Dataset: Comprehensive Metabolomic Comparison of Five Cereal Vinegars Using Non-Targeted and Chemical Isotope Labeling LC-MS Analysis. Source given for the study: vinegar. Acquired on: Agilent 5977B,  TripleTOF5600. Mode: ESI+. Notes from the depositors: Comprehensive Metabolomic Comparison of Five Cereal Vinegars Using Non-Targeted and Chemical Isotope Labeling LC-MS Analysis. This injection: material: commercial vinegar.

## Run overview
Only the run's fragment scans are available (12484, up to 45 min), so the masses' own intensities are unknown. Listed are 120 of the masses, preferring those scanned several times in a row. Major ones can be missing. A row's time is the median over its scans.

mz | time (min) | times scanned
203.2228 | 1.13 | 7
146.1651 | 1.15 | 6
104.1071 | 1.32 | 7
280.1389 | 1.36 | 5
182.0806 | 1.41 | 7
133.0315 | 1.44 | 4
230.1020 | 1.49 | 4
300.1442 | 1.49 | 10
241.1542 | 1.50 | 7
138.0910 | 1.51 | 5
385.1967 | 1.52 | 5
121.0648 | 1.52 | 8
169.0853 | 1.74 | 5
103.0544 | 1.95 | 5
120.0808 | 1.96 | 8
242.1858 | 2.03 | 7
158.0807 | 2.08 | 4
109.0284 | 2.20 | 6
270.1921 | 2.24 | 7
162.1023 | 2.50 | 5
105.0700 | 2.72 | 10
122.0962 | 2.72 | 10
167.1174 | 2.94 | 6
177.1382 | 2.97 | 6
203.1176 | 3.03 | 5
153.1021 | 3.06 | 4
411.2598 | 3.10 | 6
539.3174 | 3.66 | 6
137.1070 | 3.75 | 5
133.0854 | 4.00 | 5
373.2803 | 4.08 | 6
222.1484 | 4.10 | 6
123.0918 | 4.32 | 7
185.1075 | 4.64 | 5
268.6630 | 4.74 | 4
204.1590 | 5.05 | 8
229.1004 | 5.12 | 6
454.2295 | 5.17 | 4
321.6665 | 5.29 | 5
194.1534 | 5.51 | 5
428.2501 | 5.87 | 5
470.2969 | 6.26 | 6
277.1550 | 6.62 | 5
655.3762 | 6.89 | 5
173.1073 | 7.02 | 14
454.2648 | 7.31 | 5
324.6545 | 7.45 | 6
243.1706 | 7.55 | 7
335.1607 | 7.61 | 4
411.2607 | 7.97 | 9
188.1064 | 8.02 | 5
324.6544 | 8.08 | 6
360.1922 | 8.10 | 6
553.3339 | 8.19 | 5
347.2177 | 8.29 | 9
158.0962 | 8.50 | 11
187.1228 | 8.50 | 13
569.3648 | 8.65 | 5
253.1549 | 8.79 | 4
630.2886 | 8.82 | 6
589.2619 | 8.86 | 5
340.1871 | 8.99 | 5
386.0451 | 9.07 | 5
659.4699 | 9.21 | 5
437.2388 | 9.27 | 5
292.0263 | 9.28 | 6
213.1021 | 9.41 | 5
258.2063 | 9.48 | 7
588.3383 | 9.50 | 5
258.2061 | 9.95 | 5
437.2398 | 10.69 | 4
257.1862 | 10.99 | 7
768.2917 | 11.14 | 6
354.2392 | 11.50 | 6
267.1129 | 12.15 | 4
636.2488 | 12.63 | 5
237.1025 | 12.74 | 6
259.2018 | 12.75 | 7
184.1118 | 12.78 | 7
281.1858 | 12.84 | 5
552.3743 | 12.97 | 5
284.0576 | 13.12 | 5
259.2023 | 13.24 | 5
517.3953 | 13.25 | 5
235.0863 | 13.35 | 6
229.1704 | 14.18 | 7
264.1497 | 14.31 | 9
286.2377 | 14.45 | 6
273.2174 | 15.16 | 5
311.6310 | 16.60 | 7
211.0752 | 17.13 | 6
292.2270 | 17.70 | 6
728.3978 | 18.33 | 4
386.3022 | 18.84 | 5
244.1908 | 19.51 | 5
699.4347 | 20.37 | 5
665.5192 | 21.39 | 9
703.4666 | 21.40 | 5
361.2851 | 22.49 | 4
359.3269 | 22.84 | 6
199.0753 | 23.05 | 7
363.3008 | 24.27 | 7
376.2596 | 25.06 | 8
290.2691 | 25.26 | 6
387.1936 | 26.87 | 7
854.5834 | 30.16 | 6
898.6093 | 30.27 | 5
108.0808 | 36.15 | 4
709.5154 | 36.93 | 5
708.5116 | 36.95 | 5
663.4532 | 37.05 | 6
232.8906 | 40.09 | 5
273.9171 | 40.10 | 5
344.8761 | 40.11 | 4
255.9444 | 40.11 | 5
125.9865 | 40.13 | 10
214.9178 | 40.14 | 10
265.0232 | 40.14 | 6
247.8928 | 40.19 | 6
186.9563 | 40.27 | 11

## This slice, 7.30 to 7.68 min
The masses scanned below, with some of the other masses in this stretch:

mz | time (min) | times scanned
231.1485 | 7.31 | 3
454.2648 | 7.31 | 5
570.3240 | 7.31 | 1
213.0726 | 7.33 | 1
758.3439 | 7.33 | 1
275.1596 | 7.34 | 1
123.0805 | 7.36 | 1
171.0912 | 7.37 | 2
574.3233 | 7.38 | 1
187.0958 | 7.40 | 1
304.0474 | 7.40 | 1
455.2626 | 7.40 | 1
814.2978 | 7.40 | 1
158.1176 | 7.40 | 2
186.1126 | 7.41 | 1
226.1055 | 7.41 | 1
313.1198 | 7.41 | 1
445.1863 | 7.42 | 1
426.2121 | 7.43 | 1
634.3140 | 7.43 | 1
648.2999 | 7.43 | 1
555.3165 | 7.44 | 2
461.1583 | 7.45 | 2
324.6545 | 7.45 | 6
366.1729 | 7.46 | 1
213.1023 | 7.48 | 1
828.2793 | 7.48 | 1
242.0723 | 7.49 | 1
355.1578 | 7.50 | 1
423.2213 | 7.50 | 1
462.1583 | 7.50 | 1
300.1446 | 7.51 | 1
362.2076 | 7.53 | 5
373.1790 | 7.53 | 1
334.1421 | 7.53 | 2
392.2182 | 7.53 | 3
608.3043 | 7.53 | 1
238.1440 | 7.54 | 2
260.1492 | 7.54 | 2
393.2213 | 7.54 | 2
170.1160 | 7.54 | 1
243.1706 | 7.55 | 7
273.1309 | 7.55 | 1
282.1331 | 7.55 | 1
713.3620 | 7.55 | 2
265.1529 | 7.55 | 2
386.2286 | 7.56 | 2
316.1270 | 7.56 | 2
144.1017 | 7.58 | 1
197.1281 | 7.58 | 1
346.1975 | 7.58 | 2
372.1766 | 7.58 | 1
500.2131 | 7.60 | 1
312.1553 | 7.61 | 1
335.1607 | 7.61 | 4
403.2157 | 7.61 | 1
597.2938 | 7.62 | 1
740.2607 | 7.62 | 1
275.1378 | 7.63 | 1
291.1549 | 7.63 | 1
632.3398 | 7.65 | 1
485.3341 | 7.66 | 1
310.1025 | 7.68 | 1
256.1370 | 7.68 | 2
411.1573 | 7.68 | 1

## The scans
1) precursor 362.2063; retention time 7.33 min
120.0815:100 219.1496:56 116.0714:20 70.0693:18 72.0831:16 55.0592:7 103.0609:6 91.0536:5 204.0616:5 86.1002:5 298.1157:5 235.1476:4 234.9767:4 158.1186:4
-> [M+H]+ of C19H27N3O4; a weak lead is Phe-Val-Pro, CC(C)C(NC(=O)C(N)Cc1ccccc1)C(=O)N1CCCC1C(=O)O or something close to it. (p = 0.62). Class: Carboxylic acids and derivatives.
Peak assignments:
91.0536 = C7H7+
116.0714 = C5H10NO2+
120.0815 = C8H10N+
158.1186 = C8H16NO2+
219.1496 = C13H19N2O+
235.1476 = C18H19+

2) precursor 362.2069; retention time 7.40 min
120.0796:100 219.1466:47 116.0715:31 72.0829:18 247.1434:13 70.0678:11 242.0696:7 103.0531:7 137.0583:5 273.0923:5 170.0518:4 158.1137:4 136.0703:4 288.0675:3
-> [M+H]+ of C19H27N3O4; a weak lead is Phe-Val-Pro, CC(C)C(NC(=O)C(N)Cc1ccccc1)C(=O)N1CCCC1C(=O)O or something close to it. (p = 0.62). Class: Carboxylic acids and derivatives.
Peak assignments:
103.0531 = C8H7+
116.0715 = C5H10NO2+
120.0796 = C8H10N+
247.1434 = C14H19N2O2+

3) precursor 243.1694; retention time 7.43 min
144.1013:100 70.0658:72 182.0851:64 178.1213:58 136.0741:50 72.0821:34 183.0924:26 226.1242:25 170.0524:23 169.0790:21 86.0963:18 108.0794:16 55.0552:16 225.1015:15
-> C12H23N2O3+; most likely C12H22N2O3 as [M+H]+. No structure assigned.

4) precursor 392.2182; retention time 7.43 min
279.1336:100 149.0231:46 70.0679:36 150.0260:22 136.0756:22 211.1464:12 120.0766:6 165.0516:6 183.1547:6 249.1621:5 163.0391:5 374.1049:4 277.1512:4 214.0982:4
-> [M+H]+ of C20H29N3O5; a weak lead is Tyr-Leu-Pro, CC(C)CC(NC(=O)C(N)Cc1ccc(O)cc1)C(=O)N1CCCC1C(=O)O or something close to it. (p = 0.51). Class: Carboxylic acids and derivatives.
Peak assignments:
120.0766 = C3H10N3O2+
136.0756 = C8H10NO+
149.0231 = C8H5O3+
163.0391 = C9H7O3+
165.0516 = C4H9N2O5+
249.1621 = C19H21+
279.1336 = C14H19N2O4+

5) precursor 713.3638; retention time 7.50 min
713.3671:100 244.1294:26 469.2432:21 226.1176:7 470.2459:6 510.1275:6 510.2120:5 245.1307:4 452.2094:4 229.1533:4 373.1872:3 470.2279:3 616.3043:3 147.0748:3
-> Not annotated.

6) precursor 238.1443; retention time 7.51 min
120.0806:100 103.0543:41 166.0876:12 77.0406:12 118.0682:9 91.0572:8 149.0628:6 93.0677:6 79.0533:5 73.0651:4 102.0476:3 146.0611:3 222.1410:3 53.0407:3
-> Ranked ion formulas (unconfirmed): C13H20NO3+, score 0.60. The first would be C13H19NO3 as [M+H]+. If C13H20NO3+: fragment formulas: 120.0806 C8H10N+, 103.0543 C8H7+, 79.0533 C6H7+.

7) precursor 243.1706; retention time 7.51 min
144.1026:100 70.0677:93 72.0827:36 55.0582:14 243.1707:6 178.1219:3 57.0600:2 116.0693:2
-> [M+H]+ of C12H22N2O3; a weak lead is CCOC(=O)C1CCCN1C(=O)C(N)C(C)C or something close to it. Some main peaks are unassigned, so the spectrum may be mixed.

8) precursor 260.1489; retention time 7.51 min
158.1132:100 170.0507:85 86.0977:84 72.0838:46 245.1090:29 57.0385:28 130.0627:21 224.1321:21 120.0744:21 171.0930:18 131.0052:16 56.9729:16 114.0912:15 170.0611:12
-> Mass differences fit C6H10O4 to 114.0912. Low-mass fragments fit 86.0977 C5H12N+. Often a marker: 86.0977 (leucine or isoleucine immonium); isomers are possible.

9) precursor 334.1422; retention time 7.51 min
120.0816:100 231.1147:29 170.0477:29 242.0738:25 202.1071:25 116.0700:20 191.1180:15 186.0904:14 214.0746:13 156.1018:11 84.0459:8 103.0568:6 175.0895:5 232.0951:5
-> Low-mass fragments fit 120.0816 C8H10N+, 116.0700 C5H10NO2+. Often a marker: 120.0816 (phenylalanine immonium); isomers are possible. Ranked ion formulas (unconfirmed): C13H24N3O5S+, score 0.08.

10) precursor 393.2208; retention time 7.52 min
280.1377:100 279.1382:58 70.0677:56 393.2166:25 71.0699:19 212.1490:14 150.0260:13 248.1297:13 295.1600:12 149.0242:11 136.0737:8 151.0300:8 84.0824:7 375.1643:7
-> Composition C20H30N3O5+; not identified further. What was isolated is the M+1 isotope of that ion.

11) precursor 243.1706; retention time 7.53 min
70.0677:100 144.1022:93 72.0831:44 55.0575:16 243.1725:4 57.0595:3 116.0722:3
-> Best ion formula, uncertain: C12H23N2O3+. A better scan would help confirm this. Some main peaks are unassigned, so the spectrum may be mixed.

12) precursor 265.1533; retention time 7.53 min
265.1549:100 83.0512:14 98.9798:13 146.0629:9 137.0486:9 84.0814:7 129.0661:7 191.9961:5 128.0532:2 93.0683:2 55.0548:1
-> Appears at about the same time as scan 7, and the two masses fit one molecule, C12H22N2O3, as [M+H]+ there and [M+Na]+ here. Going by this scan only: Low-mass fragments fit 84.0814 C5H10N+, 55.0548 C4H7+. Often a marker: 84.0814 (lysine or pipecolate immonium); isomers are possible.

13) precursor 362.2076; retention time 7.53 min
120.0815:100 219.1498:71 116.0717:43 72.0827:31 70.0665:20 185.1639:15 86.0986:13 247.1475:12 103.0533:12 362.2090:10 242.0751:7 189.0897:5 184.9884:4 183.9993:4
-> [M+H]+ of C19H27N3O4; a weak lead is Phe-Val-Pro, CC(C)C(NC(=O)C(N)Cc1ccccc1)C(=O)N1CCCC1C(=O)O or something close to it. (p = 0.62). Class: Carboxylic acids and derivatives.
Peak assignments:
103.0533 = C8H7+
116.0717 = C5H10NO2+
120.0815 = C8H10N+
185.1639 = C10H21N2O+
219.1498 = C13H19N2O+
362.2090 = C19H28N3O4+ (precursor)

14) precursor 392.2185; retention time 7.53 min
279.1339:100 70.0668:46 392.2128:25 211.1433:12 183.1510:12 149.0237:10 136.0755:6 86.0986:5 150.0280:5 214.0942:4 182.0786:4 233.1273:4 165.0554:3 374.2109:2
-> [M+H]+ of C20H29N3O5; a weak lead is Ile-Pro-Tyr, CCC(C)C(N)C(=O)N1CCCC1C(=O)NC(Cc1ccc(O)cc1)C(=O)O or something close to it. (p = 0.52).
Possible structures for C20H29N3O5 [M+H]+ (probability):
Ile-Pro-Tyr, CCC(C)C(N)C(=O)N1CCCC1C(=O)NC(Cc1ccc(O)cc1)C(=O)O, p=8%
Leu-Pro-Tyr, CC(C)CC(N)C(=O)N1CCCC1C(=O)NC(Cc1ccc(O)cc1)C(=O)O, p=6%
not listed, p=86%
Peak assignments:
136.0755 = C8H10NO+
149.0237 = C8H5O3+
182.0786 = C4H12N3O5+
211.1433 = C11H19N2O2+
279.1339 = C14H19N2O4+

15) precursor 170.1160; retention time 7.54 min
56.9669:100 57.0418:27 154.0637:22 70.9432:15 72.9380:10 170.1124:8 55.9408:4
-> Best ion formula, uncertain: C9H16NO2+. A better scan would help confirm this. Some main peaks are unassigned, so the spectrum may be mixed.

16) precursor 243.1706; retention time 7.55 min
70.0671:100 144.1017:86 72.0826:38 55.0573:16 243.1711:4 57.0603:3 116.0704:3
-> Composition C12H23N2O3+; not identified further. Some main peaks are unassigned, so the spectrum may be mixed.

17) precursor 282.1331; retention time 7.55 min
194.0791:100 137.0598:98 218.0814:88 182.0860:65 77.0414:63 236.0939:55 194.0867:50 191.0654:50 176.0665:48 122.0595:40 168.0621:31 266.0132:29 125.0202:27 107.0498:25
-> Best ion formula, uncertain: C14H20NO5+.

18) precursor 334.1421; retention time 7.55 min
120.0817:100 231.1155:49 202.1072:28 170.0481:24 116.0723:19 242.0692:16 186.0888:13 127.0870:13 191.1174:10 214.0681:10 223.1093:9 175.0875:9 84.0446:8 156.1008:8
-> Best ion formula, uncertain: C16H20N3O5+. A better scan would help confirm this. (p = 0.75).
Possible structures for C16H21N3O6 [M+H-H2O]+ (probability):
Glu-Phe-Gly, NC(CCC(=O)O)C(=O)NC(Cc1ccccc1)C(=O)NCC(=O)O, p=36%
not listed, p=64%
Peak assignments:
84.0446 = C4H6NO+
120.0817 = C8H10N+
127.0870 = C6H11N2O+
156.1008 = C8H14NO2+
170.0481 = C10H6N2O+•
175.0875 = C10H11N2O+
191.1174 = C11H15N2O+
202.1072 = C9H16NO4+
223.1093 = C11H15N2O3+
242.0692 = C13H10N2O3+•

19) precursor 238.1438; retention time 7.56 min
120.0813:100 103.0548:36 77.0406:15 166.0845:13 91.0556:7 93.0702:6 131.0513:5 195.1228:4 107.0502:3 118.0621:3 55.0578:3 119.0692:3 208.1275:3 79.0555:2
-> C13H20NO3+; most likely C13H19NO3 as [M+H]+. No structure assigned. (p = 0.99). Class: Carboxylic acids and derivatives.
Peak assignments:
93.0702 = C7H9+
103.0548 = C8H7+
120.0813 = C8H10N+

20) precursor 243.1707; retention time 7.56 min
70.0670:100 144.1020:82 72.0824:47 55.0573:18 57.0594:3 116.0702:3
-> Composition C12H23N2O3+; not identified further. Some main peaks are unassigned, so the spectrum may be mixed.

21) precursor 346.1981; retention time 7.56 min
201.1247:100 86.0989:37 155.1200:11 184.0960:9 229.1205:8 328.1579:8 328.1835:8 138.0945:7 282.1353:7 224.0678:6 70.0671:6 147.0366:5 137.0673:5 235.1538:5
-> Best ion formula, uncertain: C15H28N3O6+. A better scan would help confirm this. (p = 0.79).
Possible structures for C15H27N3O6 [M+H]+ (probability):
Leu-Asp-Val, CC(C)CC(N)C(=O)NC(CC(=O)O)C(=O)NC(C(=O)O)C(C)C, p=13%
Asp-Ile-Val, CCC(C)C(NC(=O)C(N)CC(=O)O)C(=O)NC(C(=O)O)C(C)C, p=11%
Asp-Leu-Val, CC(C)CC(NC(=O)C(N)CC(=O)O)C(=O)NC(C(=O)O)C(C)C, p=7%
Ile-Asp-Val, CCC(C)C(N)C(=O)NC(CC(=O)O)C(=O)NC(C(=O)O)C(C)C, p=3%
not listed, p=66%
Peak assignments:
184.0960 = C9H14NO3+
201.1247 = C9H17N2O3+
235.1538 = C11H23O5+
282.1353 = C14H20NO5+

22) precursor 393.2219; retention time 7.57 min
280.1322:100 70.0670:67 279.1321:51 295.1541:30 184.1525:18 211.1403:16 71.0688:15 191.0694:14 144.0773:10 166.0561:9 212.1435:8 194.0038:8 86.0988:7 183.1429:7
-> [M+H]+ of C20H29N3O5; a weak lead is Ile-Pro-Tyr, CCC(C)C(N)C(=O)N1CCCC1C(=O)NC(Cc1ccc(O)cc1)C(=O)O or something close to it. What was isolated is the M+1 isotope of that ion. (p = 0.51)

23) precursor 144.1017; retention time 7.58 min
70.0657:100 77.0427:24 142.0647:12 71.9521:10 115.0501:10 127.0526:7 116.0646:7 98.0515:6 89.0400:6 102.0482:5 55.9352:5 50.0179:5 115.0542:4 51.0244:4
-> Composition C7H14NO2+; not identified further. Possibly formed in the source. (p = 0.94).
Peak assignments:
70.0657 = C4H8N+ (C3H6O2 lost)

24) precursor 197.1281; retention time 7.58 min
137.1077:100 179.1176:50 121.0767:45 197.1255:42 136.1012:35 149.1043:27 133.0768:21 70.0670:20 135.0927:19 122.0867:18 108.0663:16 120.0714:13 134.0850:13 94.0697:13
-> C10H17N2O2+; most likely C10H16N2O2 as [M+H]+. No structure assigned. (p = 0.92).
Possible structures for C10H16N2O2 [M+H]+ (probability):
Nc1ccc(N(CCO)CCO)cc1, p=15%
not listed, p=85%
Peak assignments:
121.0767 = C7H9N2+ (C3H8O2 lost)
133.0768 = C8H9N2+
134.0850 = C8H10N2+•
135.0927 = C8H11N2+ (C2H6O2 lost)
137.1077 = C8H13N2+ (C2H4O2 lost)
179.1176 = C10H15N2O+ (H2O lost)

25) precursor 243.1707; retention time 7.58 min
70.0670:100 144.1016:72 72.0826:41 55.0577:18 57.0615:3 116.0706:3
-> Composition C12H23N2O3+; not identified further. Some main peaks are unassigned, so the spectrum may be mixed.

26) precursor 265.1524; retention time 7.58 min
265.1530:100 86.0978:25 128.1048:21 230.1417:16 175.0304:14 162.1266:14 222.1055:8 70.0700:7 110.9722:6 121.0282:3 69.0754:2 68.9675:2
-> Appears at about the same time as scan 7, and the two masses fit one molecule, C12H22N2O3, as [M+H]+ there and [M+Na]+ here. So this ion is probably C12H22N2NaO3+.

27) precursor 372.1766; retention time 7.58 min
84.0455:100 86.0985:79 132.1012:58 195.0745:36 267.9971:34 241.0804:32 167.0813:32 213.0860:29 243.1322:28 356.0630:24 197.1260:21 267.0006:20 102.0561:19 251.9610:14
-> Composition C16H26N3O7+; not identified further. (p = 1.00). Class: Carboxylic acids and derivatives.
Possible structures for C16H27N3O8 [M+H-H2O]+ (probability):
Glu-Glu-Leu, CC(C)CC(NC(=O)C(CCC(=O)O)NC(=O)C(N)CCC(=O)O)C(=O)O, p=10%
Glu-Glu-Ile, CCC(C)C(NC(=O)C(CCC(=O)O)NC(=O)C(N)CCC(=O)O)C(=O)O, p=4%
not listed, p=86%
Peak assignments:
84.0455 = C4H6NO+
102.0561 = C4H8NO2+
132.1012 = C6H14NO2+
167.0813 = C8H11N2O2+
213.0860 = C9H13N2O4+
241.0804 = C10H13N2O5+
243.1322 = C11H19N2O4+

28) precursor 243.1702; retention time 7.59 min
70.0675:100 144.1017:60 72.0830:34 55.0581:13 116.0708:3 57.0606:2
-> Composition C12H23N2O3+; not identified further. Some main peaks are unassigned, so the spectrum may be mixed.

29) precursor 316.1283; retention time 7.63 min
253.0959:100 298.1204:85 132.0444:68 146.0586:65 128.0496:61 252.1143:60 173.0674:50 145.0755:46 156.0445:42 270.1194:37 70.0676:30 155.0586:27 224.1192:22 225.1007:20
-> C16H18N3O4+; most likely C16H17N3O4 as [M+H]+. No structure assigned. (p = 0.95).
Possible structures for C16H17N3O4 [M+H]+ (probability):
Asperochramide D, O=C1NC(CC2(O)C(=O)Nc3ccccc32)C(=O)N2CCCC12, p=17%
O=C1C2CC3(O)c4cccc(O)c4NC3N2C(=O)C2CCCN12 (in silico), p=3%
not listed, p=80%
Peak assignments:
128.0496 = C9H6N+
132.0444 = C8H6NO+
145.0755 = C9H9N2+
155.0586 = C7H9NO3+•
156.0445 = C10H6NO+
224.1192 = C14H14N3+ (C2H4O4 lost)
225.1007 = C14H13N2O+ (C2H5NO3 lost)
252.1143 = C15H14N3O+ (CH2O2 + H2O lost)
253.0959 = C15H13N2O2+ (CH5NO2 lost)
298.1204 = C16H16N3O3+ (H2O lost)

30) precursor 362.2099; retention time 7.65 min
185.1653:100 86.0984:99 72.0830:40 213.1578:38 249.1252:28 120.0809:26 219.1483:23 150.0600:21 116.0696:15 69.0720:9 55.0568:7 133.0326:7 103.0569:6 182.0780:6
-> Composition C16H32N3O4S+; not identified further. A better scan would help confirm this.

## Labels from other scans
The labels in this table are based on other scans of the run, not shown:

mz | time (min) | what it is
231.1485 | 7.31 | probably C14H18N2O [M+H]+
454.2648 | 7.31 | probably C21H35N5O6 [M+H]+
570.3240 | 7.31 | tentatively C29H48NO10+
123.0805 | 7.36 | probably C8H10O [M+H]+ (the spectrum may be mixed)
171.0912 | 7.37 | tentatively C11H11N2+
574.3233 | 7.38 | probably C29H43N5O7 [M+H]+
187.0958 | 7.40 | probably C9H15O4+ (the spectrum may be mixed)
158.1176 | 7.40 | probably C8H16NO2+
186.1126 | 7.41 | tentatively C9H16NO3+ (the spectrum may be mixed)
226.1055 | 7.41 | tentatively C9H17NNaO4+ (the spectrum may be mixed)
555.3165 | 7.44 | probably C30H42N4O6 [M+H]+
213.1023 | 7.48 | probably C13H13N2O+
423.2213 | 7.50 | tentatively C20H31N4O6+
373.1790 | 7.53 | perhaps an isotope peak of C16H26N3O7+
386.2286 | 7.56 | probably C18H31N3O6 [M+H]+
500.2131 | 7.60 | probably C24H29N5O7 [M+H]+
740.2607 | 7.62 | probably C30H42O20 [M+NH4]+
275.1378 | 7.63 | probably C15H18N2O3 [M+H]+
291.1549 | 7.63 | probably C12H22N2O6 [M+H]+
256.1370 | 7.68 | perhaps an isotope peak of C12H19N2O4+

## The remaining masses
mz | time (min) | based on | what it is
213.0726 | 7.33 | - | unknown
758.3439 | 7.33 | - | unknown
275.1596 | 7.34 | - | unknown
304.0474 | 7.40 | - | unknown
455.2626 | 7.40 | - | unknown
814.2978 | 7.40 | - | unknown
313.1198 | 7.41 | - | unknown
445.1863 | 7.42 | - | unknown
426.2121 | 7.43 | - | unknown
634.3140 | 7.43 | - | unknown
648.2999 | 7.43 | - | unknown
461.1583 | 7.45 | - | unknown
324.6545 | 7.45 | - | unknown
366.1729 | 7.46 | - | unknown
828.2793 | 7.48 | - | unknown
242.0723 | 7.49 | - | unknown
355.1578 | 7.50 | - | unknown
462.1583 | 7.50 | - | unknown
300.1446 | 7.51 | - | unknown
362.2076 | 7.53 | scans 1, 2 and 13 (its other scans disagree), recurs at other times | tentatively Phe-Val-Pro or an isomer, C19H27N3O4 [M+H]+ (perhaps background, or a peak's tail)
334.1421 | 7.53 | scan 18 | tentatively C16H20N3O5+
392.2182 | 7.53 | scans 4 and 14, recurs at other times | tentatively Tyr-Leu-Pro or an isomer, C20H29N3O5 [M+H]+ (perhaps background, or a peak's tail)
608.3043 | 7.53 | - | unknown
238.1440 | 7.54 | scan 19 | probably C13H19NO3 [M+H]+
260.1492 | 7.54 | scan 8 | unknown
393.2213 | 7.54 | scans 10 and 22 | perhaps an isotope peak of C20H30N3O5+
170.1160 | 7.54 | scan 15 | tentatively C9H16NO2+ (the spectrum may be mixed)
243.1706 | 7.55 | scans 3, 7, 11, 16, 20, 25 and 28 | tentatively CCOC(=O)C1CCCN1C(=O)C(N)C(C)C or an isomer, C12H22N2O3 [M+H]+ (the spectrum may be mixed)
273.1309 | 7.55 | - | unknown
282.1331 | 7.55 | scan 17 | tentatively C14H20NO5+
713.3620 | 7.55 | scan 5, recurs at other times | unknown (perhaps background, or a peak's tail)
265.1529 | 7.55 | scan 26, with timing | probably [M+Na]+ of the molecule that gives 243.1706 (tentatively CCOC(=O)C1CCCN1C(=O)C(N)C(C)C or an isomer)
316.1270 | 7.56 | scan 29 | probably C16H17N3O4 [M+H]+
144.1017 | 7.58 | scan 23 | C7H14NO2+
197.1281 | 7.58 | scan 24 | probably C10H16N2O2 [M+H]+
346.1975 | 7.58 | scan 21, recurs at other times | tentatively C15H28N3O6+ (perhaps background, or a peak's tail)
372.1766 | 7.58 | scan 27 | C16H26N3O7+
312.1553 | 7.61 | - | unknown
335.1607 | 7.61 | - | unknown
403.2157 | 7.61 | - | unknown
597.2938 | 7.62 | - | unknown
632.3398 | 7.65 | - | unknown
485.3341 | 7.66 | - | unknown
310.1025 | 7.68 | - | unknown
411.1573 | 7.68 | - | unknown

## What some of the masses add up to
- At 7.55 min, 2 masses probably come from one molecule, tentatively CCOC(=O)C1CCCN1C(=O)C(N)C(C)C or an isomer (C12H22N2O3): 243.1706 [M+H]+ and 265.1529 [M+Na]+.